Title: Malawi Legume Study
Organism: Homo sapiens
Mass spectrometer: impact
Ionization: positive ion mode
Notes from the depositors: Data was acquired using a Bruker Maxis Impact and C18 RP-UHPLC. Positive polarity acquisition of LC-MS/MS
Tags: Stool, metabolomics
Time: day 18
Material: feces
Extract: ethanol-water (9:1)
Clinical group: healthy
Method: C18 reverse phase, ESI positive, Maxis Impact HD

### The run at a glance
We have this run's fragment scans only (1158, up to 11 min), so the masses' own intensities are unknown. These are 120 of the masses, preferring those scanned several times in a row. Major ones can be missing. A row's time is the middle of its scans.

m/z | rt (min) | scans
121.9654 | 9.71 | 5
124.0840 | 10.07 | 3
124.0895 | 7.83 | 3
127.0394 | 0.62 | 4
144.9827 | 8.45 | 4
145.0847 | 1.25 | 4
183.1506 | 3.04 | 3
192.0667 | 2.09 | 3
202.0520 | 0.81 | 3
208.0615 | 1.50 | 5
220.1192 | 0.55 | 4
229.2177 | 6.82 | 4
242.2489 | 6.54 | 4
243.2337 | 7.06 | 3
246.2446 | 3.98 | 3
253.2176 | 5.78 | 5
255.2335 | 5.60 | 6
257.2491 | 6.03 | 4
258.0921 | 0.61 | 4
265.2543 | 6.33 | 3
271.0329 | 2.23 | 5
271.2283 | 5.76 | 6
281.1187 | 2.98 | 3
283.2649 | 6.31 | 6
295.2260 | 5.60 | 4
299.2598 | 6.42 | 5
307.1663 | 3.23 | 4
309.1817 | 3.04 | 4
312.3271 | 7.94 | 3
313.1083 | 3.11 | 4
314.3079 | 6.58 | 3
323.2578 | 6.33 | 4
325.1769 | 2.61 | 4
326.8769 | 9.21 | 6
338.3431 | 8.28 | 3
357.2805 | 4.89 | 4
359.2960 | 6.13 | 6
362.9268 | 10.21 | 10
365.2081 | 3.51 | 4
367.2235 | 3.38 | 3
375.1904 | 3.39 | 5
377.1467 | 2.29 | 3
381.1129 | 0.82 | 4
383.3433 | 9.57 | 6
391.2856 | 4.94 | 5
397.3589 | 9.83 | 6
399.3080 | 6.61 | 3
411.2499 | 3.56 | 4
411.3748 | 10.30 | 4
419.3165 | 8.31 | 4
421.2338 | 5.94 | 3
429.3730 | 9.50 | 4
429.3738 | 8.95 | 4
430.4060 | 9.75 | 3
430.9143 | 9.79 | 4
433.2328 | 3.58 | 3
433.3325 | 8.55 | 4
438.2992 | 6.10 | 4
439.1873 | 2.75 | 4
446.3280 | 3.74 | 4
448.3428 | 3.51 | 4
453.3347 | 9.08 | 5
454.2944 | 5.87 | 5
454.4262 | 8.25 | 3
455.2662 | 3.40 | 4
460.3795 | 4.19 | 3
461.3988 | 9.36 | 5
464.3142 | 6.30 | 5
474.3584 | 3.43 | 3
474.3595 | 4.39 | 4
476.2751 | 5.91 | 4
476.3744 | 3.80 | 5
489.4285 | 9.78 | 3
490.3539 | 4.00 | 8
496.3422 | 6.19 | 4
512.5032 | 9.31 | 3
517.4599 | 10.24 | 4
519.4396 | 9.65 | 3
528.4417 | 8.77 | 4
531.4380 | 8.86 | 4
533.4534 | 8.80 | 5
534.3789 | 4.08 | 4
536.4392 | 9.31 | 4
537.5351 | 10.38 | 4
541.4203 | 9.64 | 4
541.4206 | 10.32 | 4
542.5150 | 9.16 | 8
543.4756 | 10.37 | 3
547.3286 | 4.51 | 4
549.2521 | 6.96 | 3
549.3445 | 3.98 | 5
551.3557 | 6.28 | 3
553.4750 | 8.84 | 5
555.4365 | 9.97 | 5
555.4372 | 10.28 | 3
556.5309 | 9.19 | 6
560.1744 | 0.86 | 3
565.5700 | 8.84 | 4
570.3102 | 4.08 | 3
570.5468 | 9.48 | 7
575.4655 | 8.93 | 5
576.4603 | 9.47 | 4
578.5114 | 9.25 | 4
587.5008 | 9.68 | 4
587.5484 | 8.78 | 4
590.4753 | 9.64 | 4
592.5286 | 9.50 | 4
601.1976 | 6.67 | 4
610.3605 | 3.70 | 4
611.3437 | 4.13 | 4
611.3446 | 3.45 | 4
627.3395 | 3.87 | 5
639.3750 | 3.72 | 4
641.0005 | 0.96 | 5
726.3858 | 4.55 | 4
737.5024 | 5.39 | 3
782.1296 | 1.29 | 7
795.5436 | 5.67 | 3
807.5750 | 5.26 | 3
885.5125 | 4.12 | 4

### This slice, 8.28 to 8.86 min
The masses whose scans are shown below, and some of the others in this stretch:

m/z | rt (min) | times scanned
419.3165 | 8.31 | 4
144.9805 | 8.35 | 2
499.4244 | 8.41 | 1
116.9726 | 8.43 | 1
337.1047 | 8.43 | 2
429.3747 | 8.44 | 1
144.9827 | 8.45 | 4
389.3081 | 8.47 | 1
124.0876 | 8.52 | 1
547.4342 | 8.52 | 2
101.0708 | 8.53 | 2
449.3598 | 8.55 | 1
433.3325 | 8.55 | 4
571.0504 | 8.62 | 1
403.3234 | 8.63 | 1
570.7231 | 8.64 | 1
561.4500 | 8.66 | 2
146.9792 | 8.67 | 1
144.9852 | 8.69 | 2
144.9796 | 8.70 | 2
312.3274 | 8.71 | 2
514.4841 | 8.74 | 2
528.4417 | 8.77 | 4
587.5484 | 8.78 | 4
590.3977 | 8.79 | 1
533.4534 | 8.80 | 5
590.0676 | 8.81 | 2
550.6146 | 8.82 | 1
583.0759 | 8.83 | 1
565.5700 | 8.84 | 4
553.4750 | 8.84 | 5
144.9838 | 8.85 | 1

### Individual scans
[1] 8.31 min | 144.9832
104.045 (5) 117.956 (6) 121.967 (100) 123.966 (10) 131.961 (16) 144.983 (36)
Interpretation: Tentative composition C5H2N2NaS+. This spectrum alone may not be enough to confirm it. Much of the strong signal is not assigned to this ion.

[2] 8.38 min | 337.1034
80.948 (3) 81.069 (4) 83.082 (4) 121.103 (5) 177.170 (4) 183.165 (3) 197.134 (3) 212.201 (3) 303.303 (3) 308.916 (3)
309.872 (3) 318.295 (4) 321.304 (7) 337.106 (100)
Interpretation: Tentative composition C18H18NaO5+. A better scan would help confirm this.

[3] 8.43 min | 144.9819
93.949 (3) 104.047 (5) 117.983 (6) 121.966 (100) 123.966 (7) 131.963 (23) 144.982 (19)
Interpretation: Likely inorganic or metal-containing ion. (p = 0.80)

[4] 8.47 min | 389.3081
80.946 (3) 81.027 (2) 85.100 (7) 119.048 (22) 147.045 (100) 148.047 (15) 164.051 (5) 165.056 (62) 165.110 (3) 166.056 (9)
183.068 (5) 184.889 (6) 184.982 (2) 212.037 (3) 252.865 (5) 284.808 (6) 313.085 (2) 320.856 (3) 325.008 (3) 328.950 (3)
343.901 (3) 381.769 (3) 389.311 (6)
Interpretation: Tentative composition C25H41O3+. A better scan would help confirm this. (p = 0.71).
Peaks: 85.100 C6H13+ | 119.048 C8H7O+ | 147.045 C9H7O2+ | 165.056 C9H9O3+
Candidates for C25H40O3 [M+H]+, with the chance of each: 3-(2-hexadecoxyphenyl)prop-2-enoic acid, CCCCCCCCCCCCCCCCOc1ccccc1C=CC(=O)O (0.11) | Hexadecyl 3-(4-hydroxyphenyl)prop-2-enoate, CCCCCCCCCCCCCCCCOC(=O)C=Cc1ccc(O)cc1 (0.11) | 3-(4-hexadecoxyphenyl)prop-2-enoic acid, CCCCCCCCCCCCCCCCOc1ccc(C=CC(=O)O)cc1 (0.07) | not listed (0.71)

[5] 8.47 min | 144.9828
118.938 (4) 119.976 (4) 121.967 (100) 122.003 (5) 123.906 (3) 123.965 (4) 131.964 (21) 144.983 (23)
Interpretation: Likely inorganic or metal-containing ion. (p = 0.80)

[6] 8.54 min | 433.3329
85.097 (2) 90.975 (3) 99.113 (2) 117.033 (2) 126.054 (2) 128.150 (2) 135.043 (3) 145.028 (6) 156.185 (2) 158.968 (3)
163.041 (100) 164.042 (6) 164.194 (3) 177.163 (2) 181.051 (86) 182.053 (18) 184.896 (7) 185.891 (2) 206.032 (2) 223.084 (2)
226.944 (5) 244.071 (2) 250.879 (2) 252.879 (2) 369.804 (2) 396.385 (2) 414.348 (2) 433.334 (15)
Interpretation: Tentative composition C27H45O4+. A better scan would help confirm this. Much of the strong signal is not assigned to this ion.

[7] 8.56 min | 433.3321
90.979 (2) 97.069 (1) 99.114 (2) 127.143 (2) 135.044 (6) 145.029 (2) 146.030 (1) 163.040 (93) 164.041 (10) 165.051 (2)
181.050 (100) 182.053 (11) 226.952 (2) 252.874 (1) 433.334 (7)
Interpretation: Ion C27H45O4+, likely [M+H]+ of C27H44O4; structure open. (p = 0.74). Likely class: Cinnamic acids and derivatives.
Peaks: 135.044 C8H7O2+ | 163.040 C9H7O3+ | 181.050 C9H9O4+ | 433.334 C27H45O4+ precursor
Candidates for C27H44O4 [M+H]+, with the chance of each: octadecyl (E)-3-(3,4-dihydroxyphenyl)prop-2-enoate, CCCCCCCCCCCCCCCCCCOC(=O)C=Cc1ccc(O)c(O)c1 (0.48) | not listed (0.52)

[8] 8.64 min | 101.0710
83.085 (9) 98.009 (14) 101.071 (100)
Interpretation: Tentative composition C4H9N2O+. A better scan would help confirm this.

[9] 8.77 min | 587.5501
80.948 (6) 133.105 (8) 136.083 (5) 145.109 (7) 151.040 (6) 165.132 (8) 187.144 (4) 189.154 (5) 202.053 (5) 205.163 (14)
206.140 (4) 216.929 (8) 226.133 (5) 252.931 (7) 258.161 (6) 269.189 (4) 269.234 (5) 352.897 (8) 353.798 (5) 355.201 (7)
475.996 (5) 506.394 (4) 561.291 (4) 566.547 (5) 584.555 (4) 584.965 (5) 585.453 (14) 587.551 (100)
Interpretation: Tentative composition C36H72N2NaO2+. Another ion of the same compound would help confirm this.

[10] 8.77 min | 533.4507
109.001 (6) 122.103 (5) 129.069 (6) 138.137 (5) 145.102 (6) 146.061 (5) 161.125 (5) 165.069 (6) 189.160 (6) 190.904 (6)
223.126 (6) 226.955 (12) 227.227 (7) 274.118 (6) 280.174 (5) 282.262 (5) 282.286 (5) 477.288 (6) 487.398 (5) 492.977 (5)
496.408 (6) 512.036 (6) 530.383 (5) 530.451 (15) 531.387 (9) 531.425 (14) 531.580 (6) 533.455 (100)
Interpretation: Tentative composition C32H62NaO4+. Another ion of the same compound would help confirm this.

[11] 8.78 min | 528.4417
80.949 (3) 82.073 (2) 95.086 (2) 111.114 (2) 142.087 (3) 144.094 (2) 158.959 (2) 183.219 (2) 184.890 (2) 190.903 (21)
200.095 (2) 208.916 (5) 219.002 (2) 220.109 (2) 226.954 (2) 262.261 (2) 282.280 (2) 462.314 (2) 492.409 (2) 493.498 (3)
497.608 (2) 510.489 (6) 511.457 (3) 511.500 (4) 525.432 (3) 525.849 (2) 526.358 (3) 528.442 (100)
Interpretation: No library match. No formula scored well. Small ions: 142.087 C7H12NO2+, 95.086 C7H11+.

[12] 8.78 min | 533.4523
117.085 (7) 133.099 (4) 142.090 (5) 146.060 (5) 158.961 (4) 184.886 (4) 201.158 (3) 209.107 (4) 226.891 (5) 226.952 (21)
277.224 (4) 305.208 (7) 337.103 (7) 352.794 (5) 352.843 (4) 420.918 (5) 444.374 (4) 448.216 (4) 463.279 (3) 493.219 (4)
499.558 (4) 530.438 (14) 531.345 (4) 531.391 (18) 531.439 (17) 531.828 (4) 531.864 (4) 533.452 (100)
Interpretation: Tentative composition C32H62NaO4+. Another ion of the same compound would help confirm this.

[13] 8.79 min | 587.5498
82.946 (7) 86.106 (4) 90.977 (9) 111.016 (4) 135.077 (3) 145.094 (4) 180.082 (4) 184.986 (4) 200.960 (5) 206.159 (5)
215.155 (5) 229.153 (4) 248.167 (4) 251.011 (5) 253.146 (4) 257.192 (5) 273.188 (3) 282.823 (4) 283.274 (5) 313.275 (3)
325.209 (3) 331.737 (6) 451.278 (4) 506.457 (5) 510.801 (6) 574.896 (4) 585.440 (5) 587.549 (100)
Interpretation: Tentative composition C36H72N2NaO2+. Another ion of the same compound would help confirm this.

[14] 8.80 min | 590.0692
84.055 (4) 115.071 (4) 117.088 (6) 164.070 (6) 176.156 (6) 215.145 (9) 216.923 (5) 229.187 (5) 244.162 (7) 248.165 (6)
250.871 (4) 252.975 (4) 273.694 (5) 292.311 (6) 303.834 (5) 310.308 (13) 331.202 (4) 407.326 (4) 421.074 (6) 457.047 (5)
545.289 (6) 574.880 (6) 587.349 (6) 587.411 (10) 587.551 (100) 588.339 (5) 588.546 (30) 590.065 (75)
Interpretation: Likely inorganic or metal-containing ion. A better scan would help confirm this. (p = 0.78)

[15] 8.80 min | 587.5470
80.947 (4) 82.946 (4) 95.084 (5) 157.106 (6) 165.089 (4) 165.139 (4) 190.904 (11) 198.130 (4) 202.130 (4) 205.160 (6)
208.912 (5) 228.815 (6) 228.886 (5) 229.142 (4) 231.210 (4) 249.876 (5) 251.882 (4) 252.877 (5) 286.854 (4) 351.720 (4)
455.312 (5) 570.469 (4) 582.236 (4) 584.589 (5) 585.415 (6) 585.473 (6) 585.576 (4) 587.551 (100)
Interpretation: Tentative composition C36H72N2NaO2+. Another ion of the same compound would help confirm this.

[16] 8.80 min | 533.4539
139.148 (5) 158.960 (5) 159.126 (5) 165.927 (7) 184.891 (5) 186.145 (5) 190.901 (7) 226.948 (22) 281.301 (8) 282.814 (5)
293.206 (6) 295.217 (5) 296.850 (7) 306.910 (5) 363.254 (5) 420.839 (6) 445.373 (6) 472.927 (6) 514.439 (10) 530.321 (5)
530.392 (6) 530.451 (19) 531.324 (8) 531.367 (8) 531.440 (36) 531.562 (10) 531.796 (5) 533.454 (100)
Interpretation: Tentative composition C32H62NaO4+. Another ion of the same compound would help confirm this.

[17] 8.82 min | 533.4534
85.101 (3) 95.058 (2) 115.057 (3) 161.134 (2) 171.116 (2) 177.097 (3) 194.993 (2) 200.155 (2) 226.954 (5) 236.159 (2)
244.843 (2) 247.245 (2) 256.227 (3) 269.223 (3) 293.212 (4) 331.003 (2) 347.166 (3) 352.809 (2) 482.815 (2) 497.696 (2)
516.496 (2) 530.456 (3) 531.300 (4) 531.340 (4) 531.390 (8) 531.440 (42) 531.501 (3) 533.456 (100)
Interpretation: Tentative composition C32H62NaO4+. Another ion of the same compound would help confirm this.

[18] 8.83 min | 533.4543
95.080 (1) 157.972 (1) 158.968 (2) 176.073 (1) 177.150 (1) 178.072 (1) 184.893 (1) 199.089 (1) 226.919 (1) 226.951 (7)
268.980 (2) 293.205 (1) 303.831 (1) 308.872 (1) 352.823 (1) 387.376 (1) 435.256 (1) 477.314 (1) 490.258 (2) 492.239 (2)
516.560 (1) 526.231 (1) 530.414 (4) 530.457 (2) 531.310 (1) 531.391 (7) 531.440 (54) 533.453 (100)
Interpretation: Tentative composition C32H62NaO4+. Another ion of the same compound would help confirm this.

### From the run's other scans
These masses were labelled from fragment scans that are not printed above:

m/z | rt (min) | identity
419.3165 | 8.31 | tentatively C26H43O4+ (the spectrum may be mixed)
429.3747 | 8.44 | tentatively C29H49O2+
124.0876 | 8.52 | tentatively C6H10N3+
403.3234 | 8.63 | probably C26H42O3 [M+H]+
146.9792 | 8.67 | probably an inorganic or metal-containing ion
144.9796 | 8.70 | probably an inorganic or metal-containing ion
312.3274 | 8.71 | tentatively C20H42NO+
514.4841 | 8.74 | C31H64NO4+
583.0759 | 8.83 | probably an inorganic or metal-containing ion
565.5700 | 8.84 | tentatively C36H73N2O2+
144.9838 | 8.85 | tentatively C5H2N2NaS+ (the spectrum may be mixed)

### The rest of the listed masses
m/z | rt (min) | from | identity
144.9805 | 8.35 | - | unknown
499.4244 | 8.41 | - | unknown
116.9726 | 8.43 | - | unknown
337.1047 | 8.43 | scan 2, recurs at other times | tentatively C18H18NaO5+ (perhaps background, or a peak's tail)
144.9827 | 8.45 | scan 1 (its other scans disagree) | tentatively C5H2N2NaS+ (the spectrum may be mixed)
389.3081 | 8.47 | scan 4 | tentatively C25H41O3+
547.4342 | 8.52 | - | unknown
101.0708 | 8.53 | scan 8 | tentatively C4H9N2O+
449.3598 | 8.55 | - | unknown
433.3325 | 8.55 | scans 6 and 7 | probably C27H44O4 [M+H]+
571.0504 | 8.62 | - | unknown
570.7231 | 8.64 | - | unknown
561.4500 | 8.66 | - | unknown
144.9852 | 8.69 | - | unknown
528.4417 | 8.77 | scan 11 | unknown
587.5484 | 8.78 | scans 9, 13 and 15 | tentatively C36H72N2NaO2+
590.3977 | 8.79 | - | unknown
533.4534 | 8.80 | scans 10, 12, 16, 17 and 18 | tentatively C32H62NaO4+
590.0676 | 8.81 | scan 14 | probably an inorganic or metal-containing ion
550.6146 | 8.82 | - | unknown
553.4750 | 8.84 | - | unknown